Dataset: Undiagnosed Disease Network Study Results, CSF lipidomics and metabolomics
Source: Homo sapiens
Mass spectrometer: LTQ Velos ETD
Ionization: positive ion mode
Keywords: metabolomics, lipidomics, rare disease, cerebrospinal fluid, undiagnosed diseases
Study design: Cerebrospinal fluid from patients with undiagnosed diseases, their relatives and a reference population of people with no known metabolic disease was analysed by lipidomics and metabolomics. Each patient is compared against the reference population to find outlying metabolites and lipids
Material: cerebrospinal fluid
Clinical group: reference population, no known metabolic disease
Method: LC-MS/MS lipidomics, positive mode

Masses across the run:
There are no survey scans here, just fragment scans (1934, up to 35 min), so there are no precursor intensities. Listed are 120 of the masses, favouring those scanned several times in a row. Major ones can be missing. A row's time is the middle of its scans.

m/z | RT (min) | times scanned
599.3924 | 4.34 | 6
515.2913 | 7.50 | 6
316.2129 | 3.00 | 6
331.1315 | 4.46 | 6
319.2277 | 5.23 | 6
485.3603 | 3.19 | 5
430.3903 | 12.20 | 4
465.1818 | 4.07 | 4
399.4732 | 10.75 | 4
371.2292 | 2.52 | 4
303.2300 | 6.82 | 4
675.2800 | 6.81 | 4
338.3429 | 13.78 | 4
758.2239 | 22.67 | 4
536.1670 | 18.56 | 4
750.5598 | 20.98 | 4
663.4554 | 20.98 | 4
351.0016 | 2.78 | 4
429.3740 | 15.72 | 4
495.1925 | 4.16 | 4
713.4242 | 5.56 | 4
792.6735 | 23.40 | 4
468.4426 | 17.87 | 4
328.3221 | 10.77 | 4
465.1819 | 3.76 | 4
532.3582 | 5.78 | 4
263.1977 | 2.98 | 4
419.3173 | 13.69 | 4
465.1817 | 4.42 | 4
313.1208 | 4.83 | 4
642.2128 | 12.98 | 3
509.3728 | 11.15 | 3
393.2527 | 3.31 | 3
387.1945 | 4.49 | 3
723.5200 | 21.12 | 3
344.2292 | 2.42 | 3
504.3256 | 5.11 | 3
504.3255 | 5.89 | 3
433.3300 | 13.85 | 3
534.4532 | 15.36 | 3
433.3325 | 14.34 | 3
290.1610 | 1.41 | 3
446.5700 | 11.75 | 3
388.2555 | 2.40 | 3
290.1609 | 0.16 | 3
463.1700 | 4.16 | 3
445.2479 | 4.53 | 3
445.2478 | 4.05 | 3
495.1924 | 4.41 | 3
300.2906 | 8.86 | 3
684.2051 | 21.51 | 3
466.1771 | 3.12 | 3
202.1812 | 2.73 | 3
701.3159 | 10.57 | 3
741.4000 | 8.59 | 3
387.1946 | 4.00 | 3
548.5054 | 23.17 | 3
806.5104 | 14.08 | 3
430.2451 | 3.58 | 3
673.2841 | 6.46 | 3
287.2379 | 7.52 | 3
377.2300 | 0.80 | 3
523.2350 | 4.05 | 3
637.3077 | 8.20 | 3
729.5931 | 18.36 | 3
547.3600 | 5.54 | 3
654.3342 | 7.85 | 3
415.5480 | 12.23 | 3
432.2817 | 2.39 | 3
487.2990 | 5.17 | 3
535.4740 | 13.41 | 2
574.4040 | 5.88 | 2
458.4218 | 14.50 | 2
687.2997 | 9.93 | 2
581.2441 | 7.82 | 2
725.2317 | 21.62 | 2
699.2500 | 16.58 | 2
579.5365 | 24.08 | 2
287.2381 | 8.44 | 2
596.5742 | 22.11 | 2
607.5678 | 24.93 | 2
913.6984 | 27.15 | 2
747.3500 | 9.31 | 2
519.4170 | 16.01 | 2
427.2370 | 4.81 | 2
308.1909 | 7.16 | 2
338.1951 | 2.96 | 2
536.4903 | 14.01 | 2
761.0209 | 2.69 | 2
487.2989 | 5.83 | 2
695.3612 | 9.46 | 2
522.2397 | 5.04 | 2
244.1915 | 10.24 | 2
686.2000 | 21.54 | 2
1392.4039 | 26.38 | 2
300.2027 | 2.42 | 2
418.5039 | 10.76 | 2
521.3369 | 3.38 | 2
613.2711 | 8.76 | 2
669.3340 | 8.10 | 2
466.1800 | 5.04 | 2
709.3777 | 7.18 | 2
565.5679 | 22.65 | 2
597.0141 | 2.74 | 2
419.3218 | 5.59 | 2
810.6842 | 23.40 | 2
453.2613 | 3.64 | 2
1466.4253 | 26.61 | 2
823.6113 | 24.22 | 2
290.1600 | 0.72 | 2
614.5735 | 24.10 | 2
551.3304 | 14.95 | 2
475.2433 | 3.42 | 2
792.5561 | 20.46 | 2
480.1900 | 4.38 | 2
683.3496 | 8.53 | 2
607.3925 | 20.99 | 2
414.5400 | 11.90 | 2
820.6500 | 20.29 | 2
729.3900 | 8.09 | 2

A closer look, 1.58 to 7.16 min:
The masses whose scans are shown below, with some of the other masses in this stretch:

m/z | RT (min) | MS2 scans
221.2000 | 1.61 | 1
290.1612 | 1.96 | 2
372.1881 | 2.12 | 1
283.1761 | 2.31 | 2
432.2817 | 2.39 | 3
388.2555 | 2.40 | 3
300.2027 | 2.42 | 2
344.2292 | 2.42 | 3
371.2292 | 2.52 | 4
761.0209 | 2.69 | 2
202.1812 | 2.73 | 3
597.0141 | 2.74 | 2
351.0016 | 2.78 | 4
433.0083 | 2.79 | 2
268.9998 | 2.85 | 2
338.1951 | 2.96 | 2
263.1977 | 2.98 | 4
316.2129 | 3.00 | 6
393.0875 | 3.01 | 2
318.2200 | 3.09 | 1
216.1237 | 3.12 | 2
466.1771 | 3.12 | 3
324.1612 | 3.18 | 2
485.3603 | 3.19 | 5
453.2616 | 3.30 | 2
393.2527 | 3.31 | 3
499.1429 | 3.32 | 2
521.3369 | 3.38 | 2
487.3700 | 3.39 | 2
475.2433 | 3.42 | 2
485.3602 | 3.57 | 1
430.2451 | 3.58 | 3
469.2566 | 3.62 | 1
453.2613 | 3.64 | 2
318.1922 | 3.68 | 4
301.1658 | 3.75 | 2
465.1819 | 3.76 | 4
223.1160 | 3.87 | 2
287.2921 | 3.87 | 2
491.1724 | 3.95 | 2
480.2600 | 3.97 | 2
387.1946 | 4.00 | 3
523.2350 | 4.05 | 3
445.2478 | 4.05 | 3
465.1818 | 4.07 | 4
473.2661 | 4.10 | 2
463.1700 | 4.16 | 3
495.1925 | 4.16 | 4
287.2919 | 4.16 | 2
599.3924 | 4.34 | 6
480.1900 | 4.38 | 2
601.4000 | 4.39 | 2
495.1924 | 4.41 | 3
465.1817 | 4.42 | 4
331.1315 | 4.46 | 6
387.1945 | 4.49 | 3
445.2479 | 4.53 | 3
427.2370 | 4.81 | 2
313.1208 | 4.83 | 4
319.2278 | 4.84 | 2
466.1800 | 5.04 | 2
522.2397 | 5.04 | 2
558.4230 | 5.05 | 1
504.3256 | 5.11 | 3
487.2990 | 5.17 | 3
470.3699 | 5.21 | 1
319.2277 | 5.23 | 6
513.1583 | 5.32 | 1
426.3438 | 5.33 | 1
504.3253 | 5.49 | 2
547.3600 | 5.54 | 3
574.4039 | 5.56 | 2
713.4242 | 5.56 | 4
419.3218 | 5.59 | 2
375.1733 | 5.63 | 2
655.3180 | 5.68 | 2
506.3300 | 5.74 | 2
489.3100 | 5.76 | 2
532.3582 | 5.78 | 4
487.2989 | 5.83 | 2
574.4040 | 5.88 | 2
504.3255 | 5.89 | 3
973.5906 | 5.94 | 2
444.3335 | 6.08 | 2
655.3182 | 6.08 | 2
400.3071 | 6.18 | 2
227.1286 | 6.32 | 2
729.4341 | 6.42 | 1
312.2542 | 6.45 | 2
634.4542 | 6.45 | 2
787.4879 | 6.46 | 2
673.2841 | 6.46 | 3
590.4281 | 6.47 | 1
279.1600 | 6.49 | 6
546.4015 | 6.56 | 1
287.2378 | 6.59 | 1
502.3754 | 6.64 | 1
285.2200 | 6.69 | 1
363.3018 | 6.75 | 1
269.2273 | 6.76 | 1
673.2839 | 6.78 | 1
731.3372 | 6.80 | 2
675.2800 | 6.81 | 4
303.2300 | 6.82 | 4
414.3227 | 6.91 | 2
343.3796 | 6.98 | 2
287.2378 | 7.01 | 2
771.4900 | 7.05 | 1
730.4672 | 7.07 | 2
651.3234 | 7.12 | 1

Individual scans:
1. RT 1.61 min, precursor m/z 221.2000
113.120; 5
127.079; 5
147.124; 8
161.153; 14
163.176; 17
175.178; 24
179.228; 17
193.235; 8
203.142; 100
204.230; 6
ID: By mass alone: 161.153 C9H21O2+.

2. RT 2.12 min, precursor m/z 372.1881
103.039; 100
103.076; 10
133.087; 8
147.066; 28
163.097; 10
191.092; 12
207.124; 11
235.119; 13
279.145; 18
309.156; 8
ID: Formula candidates: C14H30NO10+, score 0.33. By mass alone: 103.039 C4H7O3+.

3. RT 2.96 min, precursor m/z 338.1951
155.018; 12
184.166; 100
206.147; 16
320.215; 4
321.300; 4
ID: Best ion formula, uncertain: C16H29NNaO5+. This scan alone may not settle the call.

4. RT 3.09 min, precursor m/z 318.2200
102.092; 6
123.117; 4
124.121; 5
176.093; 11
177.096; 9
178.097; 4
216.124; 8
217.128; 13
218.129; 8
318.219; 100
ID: By mass alone: 123.117 C9H15+.

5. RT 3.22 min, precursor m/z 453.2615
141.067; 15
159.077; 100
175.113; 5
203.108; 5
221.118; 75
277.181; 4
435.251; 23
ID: Formula candidates: C23H37N2O7+, score 0.47. Losses from the precursor: H2O to 435.251.

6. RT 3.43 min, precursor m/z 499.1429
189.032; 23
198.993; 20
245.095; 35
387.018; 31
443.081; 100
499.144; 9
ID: Formula candidates: C15H32O16P+, score 0.14. Losses from the precursor: C4H8 to 443.081.

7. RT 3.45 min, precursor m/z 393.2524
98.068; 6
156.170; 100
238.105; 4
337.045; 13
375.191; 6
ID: Best ion formula, uncertain: C20H33N4O4+. This scan alone may not settle the call. Much of the strong signal is not assigned to this ion.

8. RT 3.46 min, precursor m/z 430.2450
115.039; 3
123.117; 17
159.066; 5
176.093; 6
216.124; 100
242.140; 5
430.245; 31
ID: [M+H]+ of C21H35NO8, probably COC(=O)CCC(=O)OCCN1C(C)(C)CC(OC(=O)CCC(=O)OC)CC1(C)C. Estimated probability 0.76. Class: Carboxylic acids and derivatives.
Peaks: 123.117: C9H15+ | 159.066: C7H11O4+ (*CCOC(=O)CCC(=O)OC) | 176.093: C7H14NO4+ | 216.124: C10H18NO4+ | 242.140: C12H20NO4+ | 430.245: C21H36NO8+ (precursor)
Ranked candidates for C21H35NO8 [M+H]+: COC(=O)CCC(=O)OCCN1C(C)(C)CC(OC(=O)CCC(=O)OC)CC1(C)C (0.76) | not listed (0.24)

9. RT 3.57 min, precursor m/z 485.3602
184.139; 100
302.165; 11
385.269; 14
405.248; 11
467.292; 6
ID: Composition C26H49N2O6+; not identified further. This scan alone may not settle the call. Much of the strong signal is not assigned to this ion.

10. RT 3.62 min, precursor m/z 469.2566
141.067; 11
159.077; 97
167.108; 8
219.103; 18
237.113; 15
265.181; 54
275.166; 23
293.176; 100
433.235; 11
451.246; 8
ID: Formula candidates: C23H37N2O8+, score 0.40. Losses from the precursor: 2 H2O to 433.235.

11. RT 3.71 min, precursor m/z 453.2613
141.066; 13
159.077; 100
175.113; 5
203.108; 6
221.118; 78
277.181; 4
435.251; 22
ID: Formula candidates: C23H37N2O7+, score 0.52; C26H38NaO5+, score 0.12. If right, neutral C23H36N2O7, [M+H]+. Under C23H37N2O7+: fragments: 435.251 C23H35N2O6+, 221.118 C13H17O3+, 203.108 C13H15O2+, 175.113 C12H15O+, 159.077 C6H11N2O3+, 141.066 C6H9N2O2+. Losses from the precursor: H2O to 435.251.

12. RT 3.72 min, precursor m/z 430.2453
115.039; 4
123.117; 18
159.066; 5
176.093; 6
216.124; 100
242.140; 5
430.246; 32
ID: [M+H]+ of C21H35NO8, probably COC(=O)CCC(=O)OCCN1C(C)(C)CC(OC(=O)CCC(=O)OC)CC1(C)C. Estimated probability 0.76. Class: Carboxylic acids and derivatives.
Peaks: 123.117: C9H15+ | 159.066: C7H11O4+ (*CCOC(=O)CCC(=O)OC) | 176.093: C7H14NO4+ | 216.124: C10H18NO4+ | 242.140: C12H20NO4+ | 430.246: C21H36NO8+ (precursor)
Ranked candidates for C21H35NO8 [M+H]+: COC(=O)CCC(=O)OCCN1C(C)(C)CC(OC(=O)CCC(=O)OC)CC1(C)C (0.76) | not listed (0.24)

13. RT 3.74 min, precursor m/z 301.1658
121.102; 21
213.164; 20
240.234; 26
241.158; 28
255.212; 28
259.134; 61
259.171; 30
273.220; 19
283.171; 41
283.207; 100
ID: Best ion formula, uncertain: C15H25O6+. The call may need more than this one scan.

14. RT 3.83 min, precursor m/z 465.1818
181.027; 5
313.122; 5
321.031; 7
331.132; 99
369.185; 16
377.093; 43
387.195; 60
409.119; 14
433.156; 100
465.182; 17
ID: Formula candidates: C27H30O5P+, score 0.11; C21H29N4O6S+, score 0.11. Losses from the precursor: CH4O to 433.156, C4H8 to 409.119.

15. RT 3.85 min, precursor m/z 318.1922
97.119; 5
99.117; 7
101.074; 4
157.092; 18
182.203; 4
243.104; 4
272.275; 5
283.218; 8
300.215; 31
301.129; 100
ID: Composition C15H28NO6+; not identified further. This scan alone may not settle the call.

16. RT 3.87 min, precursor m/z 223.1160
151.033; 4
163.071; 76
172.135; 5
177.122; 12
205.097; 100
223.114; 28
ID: Composition C13H19OS+; not identified further. This scan alone may not settle the call. Much of the strong signal is not assigned to this ion.

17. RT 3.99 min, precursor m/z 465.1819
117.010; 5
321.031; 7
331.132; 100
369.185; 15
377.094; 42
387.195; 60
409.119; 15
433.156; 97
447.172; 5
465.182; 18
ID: Formula candidates: C27H30O5P+, score 0.12. Losses from the precursor: CH4O to 433.156, C4H8 to 409.119.

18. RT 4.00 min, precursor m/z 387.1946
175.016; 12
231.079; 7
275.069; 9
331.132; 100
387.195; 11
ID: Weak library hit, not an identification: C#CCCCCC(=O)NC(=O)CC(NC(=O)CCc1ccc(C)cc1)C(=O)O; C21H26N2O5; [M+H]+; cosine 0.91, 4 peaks. Formula candidates: C18H31N2O5S+, score 0.16; C19H32O6P+, score 0.15. Losses from the precursor: C4H8 to 331.132.

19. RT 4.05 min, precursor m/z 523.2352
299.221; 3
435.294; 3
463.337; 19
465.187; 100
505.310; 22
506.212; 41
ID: Formula candidates: C28H35N4O4S+, score 0.25.

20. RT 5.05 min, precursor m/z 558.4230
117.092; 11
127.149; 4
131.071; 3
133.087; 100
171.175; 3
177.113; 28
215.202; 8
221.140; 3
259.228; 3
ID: Tentatively CCCCCCCCCOCCOCCOCCOCCOCCOCCOCCOCCOCCO (C27H56O10, [M+NH4]+). Estimated probability 0.62. Class: Organooxygen compounds.
Peaks: 117.092: C6H13O2+ | 127.149: C9H19+ | 133.087: C6H13O3+ | 177.113: C8H17O4+ | 215.202: C13H27O2+
Ranked candidates for C27H56O10 [M+NH4]+: CCCCCCCCCOCCOCCOCCOCCOCCOCCOCCOCCOCCO (0.62) | not listed (0.38)

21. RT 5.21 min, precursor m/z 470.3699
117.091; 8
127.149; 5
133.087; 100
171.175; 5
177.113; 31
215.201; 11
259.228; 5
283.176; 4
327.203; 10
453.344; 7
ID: Tentatively CCCCCCCCCOCCOCCOCCOCCOCCOCCOCCO (C23H48O8, [M+NH4]+). Estimated probability 0.54. Class: Organooxygen compounds.
Peaks: 117.091: C6H13O2+ | 127.149: C9H19+ | 133.087: C6H13O3+ | 171.175: C11H23O+ | 177.113: C8H17O4+ | 215.201: C13H27O2+ | 283.176: C12H27O7+ | 327.203: C14H31O8+ | 453.344: C23H49O8+ (NH3 lost)
Ranked candidates for C23H48O8 [M+NH4]+: CCCCCCCCCOCCOCCOCCOCCOCCOCCOCCO (0.54) | not listed (0.46)

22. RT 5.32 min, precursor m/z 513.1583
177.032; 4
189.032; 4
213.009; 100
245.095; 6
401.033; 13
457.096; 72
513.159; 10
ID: Formula candidates: C16H34O16P+, score 0.09. Losses from the precursor: C4H8 to 457.096.

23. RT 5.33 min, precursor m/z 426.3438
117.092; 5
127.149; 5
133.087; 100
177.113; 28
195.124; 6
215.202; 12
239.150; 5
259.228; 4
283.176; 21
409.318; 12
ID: Tentatively CCCCCCCCCOCCOCCOCCOCCOCCOCCO (C21H44O7, [M+NH4]+). Estimated probability 0.53. Class: Organooxygen compounds.
Peaks: 117.092: C6H13O2+ | 127.149: C9H19+ | 133.087: C6H13O3+ | 177.113: C8H17O4+ | 195.124: C8H19O5+ | 215.202: C13H27O2+ | 239.150: C10H23O6+ | 283.176: C12H27O7+ | 409.318: C21H45O7+ (NH3 lost)
Ranked candidates for C21H44O7 [M+NH4]+: CCCCCCCCCOCCOCCOCCOCCOCCOCCO (0.53) | CC(C)CCCCCCOCCOCCOCCOCCOCCOCCO (in silico) (0.03) | not listed (0.44)

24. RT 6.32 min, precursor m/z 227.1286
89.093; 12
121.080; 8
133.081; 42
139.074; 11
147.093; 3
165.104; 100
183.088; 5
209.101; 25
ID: Composition C12H19O4+; not identified further. This scan alone may not settle the call. Much of the strong signal is not assigned to this ion.

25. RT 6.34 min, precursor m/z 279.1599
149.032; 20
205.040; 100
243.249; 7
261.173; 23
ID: Best ion formula, uncertain: C16H23O4+. This scan alone may not settle the call. Much of the strong signal is not assigned to this ion.

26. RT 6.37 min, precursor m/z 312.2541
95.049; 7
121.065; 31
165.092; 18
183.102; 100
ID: Tentatively NP-40, CC(C)(C)CC(C)(C)c1ccc(OCCOCCO)cc1 (C18H30O3, [M+NH4]+). Estimated probability 0.55.
Peaks: 95.049: C6H7O+ | 121.065: C8H9O+ | 165.092: C10H13O2+ | 183.102: C10H15O3+
Ranked candidates for C18H30O3 [M+NH4]+: NP-40, CC(C)(C)CC(C)(C)c1ccc(OCCOCCO)cc1 (0.55) | not listed (0.45)

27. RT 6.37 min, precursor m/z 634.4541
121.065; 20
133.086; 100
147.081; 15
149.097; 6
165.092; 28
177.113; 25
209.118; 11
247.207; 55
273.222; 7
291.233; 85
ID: Tentatively Nonoxynol-9, CCCCCCCCCc1ccc(OCCOCCOCCOCCOCCOCCOCCOCCOCCO)cc1 (C33H60O10, [M+NH4]+). Estimated probability 0.52. Class: Phenol ethers.
Peaks: 121.065: C8H9O+ | 133.086: C6H13O3+ | 147.081: C10H11O+ | 149.097: C10H13O+ | 165.092: C10H13O2+ | 177.113: C8H17O4+ | 209.118: C12H17O3+ | 247.207: C17H27O+ | 273.222: C19H29O+ | 291.233: C19H31O2+
Ranked candidates for C33H60O10 [M+NH4]+: Nonoxynol-9, CCCCCCCCCc1ccc(OCCOCCOCCOCCOCCOCCOCCOCCOCCO)cc1 (0.52) | CCC(C)CCC(CC)c1ccc(OCCOCCOCCOCCOCCOCCOCCOCCOCCO)cc1 (0.07) | CCC(C)CC(C)(CC)c1ccc(OCCOCCOCCOCCOCCOCCOCCOCCOCCO)cc1 (0.06) | CCCCCCC(C)(C)c1ccc(OCCOCCOCCOCCOCCOCCOCCOCCOCCO)cc1 (0.05) | not listed (0.30)

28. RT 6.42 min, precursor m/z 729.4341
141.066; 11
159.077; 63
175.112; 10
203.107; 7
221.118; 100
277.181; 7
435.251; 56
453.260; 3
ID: Formula candidates: C43H62NaO8+, score 0.09.

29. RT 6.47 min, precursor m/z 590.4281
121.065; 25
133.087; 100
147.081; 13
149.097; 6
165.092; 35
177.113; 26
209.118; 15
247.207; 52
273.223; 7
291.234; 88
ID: [M+NH4]+ of C31H56O9; a weak lead is CCCCCCCCCc1ccc(OCCOCCOCCOCCOCCOCCOCCOCCO)cc1 or something close to it. Estimated probability 0.52.
Peaks: 121.065: C8H9O+ | 147.081: C10H11O+ | 149.097: C10H13O+ | 165.092: C10H13O2+ | 209.118: C12H17O3+ | 247.207: C17H27O+ | 273.223: C19H29O+ | 291.234: C19H31O2+
Ranked candidates for C31H56O9 [M+NH4]+: CCCCCCCCCc1ccc(OCCOCCOCCOCCOCCOCCOCCOCCO)cc1 (0.32) | CCCCCCC(C)(C)c1ccc(OCCOCCOCCOCCOCCOCCOCCOCCO)cc1 (0.06) | CCC(C)CCC(CC)c1ccc(OCCOCCOCCOCCOCCOCCOCCOCCO)cc1 (0.04) | CCCCC(CCCC)c1ccc(OCCOCCOCCOCCOCCOCCOCCOCCO)cc1 (0.04) | CCCCCC(C)(CC)c1ccc(OCCOCCOCCOCCOCCOCCOCCOCCO)cc1 (0.03) | not listed (0.51)

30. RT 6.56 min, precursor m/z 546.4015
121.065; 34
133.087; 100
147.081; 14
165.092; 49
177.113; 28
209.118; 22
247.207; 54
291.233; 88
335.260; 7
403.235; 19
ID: [M+NH4]+ of C29H52O8; a weak lead is CCCCCCCCCc1ccc(OCCOCCOCCOCCOCCOCCOCCO)cc1 or something close to it. Estimated probability 0.51.
Peaks: 121.065: C8H9O+ | 147.081: C10H11O+ | 165.092: C10H13O2+ | 209.118: C12H17O3+ | 247.207: C17H27O+ | 291.233: C19H31O2+ | 403.235: C20H35O8+
Ranked candidates for C29H52O8 [M+NH4]+: CCCCCCCCCc1ccc(OCCOCCOCCOCCOCCOCCOCCO)cc1 (0.21) | CCCCCCC(C)(C)c1ccc(OCCOCCOCCOCCOCCOCCOCCO)cc1 (0.17) | not listed (0.62)

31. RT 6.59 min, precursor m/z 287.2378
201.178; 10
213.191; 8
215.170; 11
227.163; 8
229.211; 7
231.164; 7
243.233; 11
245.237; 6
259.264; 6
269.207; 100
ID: Composition C20H31O+; not identified further. This scan alone may not settle the call. Much of the strong signal is not assigned to this ion.

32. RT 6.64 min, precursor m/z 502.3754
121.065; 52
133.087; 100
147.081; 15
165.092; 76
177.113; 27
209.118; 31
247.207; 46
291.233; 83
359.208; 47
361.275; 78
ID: [M+NH4]+ of C27H48O7; a weak lead is CCCCCCCCCc1ccc(OCCOCCOCCOCCOCCOCCO)cc1 or something close to it. Estimated probability 0.51.
Peaks: 121.065: C8H9O+ | 147.081: C10H11O+ | 165.092: C10H13O2+ | 209.118: C12H17O3+ | 247.207: C17H27O+ | 359.208: C18H31O7+
Ranked candidates for C27H48O7 [M+NH4]+: CCCCCCCCCc1ccc(OCCOCCOCCOCCOCCOCCO)cc1 (0.21) | CCCCCCC(C)(C)c1ccc(OCCOCCOCCOCCOCCOCCO)cc1 (0.09) | not listed (0.70)

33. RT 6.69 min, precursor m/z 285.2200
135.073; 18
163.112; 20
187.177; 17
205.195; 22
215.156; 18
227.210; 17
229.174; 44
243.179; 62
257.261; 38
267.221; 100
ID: Best ion formula, uncertain: C20H29O+. This ion alone may not settle the call. Much of the strong signal is not assigned to this ion.

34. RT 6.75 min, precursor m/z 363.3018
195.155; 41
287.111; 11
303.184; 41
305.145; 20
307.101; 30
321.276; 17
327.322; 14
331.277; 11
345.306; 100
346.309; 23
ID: Losses from the precursor: CH4O to 331.277.

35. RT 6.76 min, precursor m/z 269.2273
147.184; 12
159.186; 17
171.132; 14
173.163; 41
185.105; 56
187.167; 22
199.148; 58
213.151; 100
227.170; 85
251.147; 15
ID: Unknown.

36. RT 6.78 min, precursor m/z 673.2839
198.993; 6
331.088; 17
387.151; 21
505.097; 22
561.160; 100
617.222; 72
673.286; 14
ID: Formula candidates: C28H50O16P+, score 0.35; C35H45O13+, score 0.23. Losses from the precursor: C4H8 to 617.222.

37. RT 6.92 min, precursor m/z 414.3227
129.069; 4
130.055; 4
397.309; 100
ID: Best ion formula, uncertain: C23H44NO5+. This scan alone may not settle the call. Much of the strong signal is not assigned to this ion.

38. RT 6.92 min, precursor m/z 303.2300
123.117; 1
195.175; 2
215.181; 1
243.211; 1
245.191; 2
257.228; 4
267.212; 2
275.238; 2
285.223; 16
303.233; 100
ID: Best ion formula, uncertain: C20H31O2+. Estimated probability 0.80.
Peaks: 123.117: C9H15+ | 195.175: C13H23O+ | 215.181: C16H23+ (C4H8O2 lost) | 243.211: C18H27+ (C2H4O2 lost) | 245.191: C17H25O+ (C3H6O lost) | 257.228: C19H29+ (CH2O2 lost) | 267.212: C20H27+ (2 H2O lost) | 275.238: C19H31O+ (CO lost) | 285.223: C20H29O+ (H2O lost) | 303.233: C20H31O2+ (precursor)

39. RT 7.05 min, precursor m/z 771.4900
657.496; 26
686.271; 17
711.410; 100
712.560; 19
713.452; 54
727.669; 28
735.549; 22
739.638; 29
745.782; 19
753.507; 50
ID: Best ion formula, uncertain: C42H67N4O9+. This ion alone may not settle the call.

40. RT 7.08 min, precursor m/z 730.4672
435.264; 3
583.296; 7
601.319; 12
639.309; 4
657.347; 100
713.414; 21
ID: Composition C40H64N3O9+; not identified further. This scan alone may not settle the call. Much of the strong signal is not assigned to this ion.

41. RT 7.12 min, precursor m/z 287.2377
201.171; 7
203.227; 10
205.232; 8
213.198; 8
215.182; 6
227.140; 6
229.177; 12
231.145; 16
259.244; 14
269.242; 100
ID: Best ion formula, uncertain: C20H31O+. This ion alone may not settle the call. Much of the strong signal is not assigned to this ion.

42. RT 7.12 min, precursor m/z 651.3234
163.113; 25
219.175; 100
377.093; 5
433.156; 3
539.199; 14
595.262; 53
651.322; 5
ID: Formula candidates: C30H51O15+, score 0.37. Losses from the precursor: C4H8 to 595.262.

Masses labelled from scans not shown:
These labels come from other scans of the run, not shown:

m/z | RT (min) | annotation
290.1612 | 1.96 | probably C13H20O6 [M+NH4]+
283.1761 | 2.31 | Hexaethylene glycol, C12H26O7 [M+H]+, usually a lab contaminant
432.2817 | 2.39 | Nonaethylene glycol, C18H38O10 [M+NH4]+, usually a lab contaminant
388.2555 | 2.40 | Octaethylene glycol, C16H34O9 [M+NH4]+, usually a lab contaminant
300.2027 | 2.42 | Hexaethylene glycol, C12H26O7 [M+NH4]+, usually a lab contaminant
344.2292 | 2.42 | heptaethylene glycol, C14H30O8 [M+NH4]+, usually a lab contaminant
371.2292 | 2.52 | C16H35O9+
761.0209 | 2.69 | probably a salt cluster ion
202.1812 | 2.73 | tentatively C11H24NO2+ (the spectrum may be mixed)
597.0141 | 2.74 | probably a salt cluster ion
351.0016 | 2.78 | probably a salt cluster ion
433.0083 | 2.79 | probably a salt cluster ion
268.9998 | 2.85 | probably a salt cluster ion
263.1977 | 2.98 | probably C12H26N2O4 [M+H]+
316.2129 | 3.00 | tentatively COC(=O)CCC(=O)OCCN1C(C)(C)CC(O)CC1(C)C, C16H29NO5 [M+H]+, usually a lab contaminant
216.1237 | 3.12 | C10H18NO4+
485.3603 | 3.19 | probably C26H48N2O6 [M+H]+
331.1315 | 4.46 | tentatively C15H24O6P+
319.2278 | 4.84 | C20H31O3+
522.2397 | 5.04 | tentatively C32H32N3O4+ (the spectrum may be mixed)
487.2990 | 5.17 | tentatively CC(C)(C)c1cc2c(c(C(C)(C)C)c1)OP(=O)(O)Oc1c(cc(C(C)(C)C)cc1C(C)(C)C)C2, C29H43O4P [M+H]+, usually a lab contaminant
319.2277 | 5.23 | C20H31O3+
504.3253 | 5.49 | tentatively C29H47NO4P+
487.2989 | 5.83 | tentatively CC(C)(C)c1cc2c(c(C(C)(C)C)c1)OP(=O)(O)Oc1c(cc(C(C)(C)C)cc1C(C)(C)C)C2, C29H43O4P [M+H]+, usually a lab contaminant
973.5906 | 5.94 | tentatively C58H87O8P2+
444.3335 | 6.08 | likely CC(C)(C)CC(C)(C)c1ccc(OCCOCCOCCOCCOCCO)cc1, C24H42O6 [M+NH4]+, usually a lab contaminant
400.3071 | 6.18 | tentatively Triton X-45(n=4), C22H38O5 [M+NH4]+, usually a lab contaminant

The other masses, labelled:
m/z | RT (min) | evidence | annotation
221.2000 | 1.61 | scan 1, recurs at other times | unknown (perhaps background, or a peak's tail)
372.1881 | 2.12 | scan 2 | unknown
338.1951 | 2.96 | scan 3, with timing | probably [M+Na]+ of the molecule that gives 316.2129 (tentatively COC(=O)CCC(=O)OCCN1C(C)(C)CC(O)CC1(C)C), usually a lab contaminant
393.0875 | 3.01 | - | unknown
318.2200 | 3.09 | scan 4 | unknown
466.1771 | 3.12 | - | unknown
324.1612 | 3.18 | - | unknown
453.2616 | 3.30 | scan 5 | unknown
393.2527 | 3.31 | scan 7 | tentatively C20H33N4O4+ (the spectrum may be mixed)
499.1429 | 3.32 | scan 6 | unknown
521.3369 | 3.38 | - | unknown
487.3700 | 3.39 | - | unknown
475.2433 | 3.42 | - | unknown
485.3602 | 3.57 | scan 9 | probably C26H49N2O6+ (the spectrum may be mixed)
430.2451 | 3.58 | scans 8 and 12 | likely COC(=O)CCC(=O)OCCN1C(C)(C)CC(OC(=O)CCC(=O)OC)CC1(C)C, C21H35NO8 [M+H]+, usually a lab contaminant
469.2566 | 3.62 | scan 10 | unknown
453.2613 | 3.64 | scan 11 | unknown
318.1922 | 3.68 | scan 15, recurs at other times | probably C15H28NO6+ (perhaps background, or a peak's tail)
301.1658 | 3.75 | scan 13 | tentatively C15H25O6+
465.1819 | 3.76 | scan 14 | unknown
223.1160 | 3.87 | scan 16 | probably C13H19OS+ (the spectrum may be mixed)
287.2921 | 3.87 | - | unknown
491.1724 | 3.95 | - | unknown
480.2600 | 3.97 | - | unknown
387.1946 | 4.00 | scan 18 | unknown
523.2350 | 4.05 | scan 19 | unknown
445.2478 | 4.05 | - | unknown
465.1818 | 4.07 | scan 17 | unknown
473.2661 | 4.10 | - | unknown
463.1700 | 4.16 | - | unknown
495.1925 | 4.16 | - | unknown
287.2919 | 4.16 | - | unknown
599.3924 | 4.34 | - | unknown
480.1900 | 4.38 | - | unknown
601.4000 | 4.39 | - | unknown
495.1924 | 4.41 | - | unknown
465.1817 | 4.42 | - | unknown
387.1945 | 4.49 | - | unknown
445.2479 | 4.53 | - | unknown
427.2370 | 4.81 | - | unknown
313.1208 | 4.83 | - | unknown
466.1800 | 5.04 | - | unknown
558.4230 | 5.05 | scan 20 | tentatively CCCCCCCCCOCCOCCOCCOCCOCCOCCOCCOCCOCCO, C27H56O10 [M+NH4]+, usually a lab contaminant
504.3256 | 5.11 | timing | probably [M+NH4]+ of the molecule that gives 487.2990 (C29H43O4P), usually a lab contaminant
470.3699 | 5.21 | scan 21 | tentatively CCCCCCCCCOCCOCCOCCOCCOCCOCCOCCO, C23H48O8 [M+NH4]+, usually a lab contaminant
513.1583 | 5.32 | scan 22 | unknown
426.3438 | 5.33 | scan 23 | tentatively CCCCCCCCCOCCOCCOCCOCCOCCOCCO, C21H44O7 [M+NH4]+, usually a lab contaminant
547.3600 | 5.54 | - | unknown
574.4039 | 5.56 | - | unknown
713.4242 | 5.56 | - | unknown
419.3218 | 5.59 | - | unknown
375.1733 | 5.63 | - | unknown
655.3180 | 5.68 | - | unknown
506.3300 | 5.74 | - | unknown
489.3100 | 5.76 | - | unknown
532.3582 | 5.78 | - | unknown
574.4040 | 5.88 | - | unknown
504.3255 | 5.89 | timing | probably [M+NH4]+ of the molecule that gives 487.2989 (C29H43O4P), usually a lab contaminant
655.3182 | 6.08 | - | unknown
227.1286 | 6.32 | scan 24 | probably C12H19O4+ (the spectrum may be mixed)
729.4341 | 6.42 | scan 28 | unknown
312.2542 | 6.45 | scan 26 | tentatively NP-40, C18H30O3 [M+NH4]+, usually a lab contaminant
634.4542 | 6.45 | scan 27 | tentatively Nonoxynol-9, C33H60O10 [M+NH4]+, usually a lab contaminant
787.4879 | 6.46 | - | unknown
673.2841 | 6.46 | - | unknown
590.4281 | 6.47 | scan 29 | tentatively CCCCCCCCCc1ccc(OCCOCCOCCOCCOCCOCCOCCOCCO)cc1 or an isomer, C31H56O9 [M+NH4]+, usually a lab contaminant
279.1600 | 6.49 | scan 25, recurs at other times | tentatively C16H23O4+ (the spectrum may be mixed) (perhaps background, or a peak's tail)
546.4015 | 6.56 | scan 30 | tentatively CCCCCCCCCc1ccc(OCCOCCOCCOCCOCCOCCOCCO)cc1 or an isomer, C29H52O8 [M+NH4]+, usually a lab contaminant
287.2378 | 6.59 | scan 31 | probably C20H31O+ (the spectrum may be mixed)
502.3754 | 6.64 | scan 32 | tentatively CCCCCCCCCc1ccc(OCCOCCOCCOCCOCCOCCO)cc1 or an isomer, C27H48O7 [M+NH4]+, usually a lab contaminant
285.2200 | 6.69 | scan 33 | tentatively C20H29O+ (the spectrum may be mixed)
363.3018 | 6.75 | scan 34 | unknown
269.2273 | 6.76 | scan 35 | unknown
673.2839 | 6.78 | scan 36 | unknown
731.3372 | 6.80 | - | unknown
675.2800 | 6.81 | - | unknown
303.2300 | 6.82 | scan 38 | tentatively C20H31O2+
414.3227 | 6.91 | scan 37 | tentatively C23H44NO5+ (the spectrum may be mixed), in a PEG-type series, so probably a contaminant
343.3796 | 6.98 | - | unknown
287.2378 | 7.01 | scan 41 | tentatively C20H31O+ (the spectrum may be mixed)
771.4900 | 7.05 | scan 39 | tentatively C42H67N4O9+
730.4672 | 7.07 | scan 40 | probably C40H64N3O9+ (the spectrum may be mixed)
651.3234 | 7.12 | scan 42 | unknown

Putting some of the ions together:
- At 3.00 min, 2 masses probably come from one molecule, tentatively COC(=O)CCC(=O)OCCN1C(C)(C)CC(O)CC1(C)C (C16H29NO5), usually a lab contaminant: 316.2129 [M+H]+ and 338.1951 [M+Na]+.
- At 5.17 min, 2 masses probably come from one molecule, tentatively CC(C)(C)c1cc2c(c(C(C)(C)C)c1)OP(=O)(O)Oc1c(cc(C(C)(C)C)cc1C(C)(C)C)C2 (C29H43O4P), usually a lab contaminant: 487.2990 [M+H]+ and 504.3256 [M+NH4]+.
- At 5.83 min, 2 masses probably come from one molecule, tentatively CC(C)(C)c1cc2c(c(C(C)(C)C)c1)OP(=O)(O)Oc1c(cc(C(C)(C)C)cc1C(C)(C)C)C2 (C29H43O4P), usually a lab contaminant: 487.2989 [M+H]+ and 504.3255 [M+NH4]+.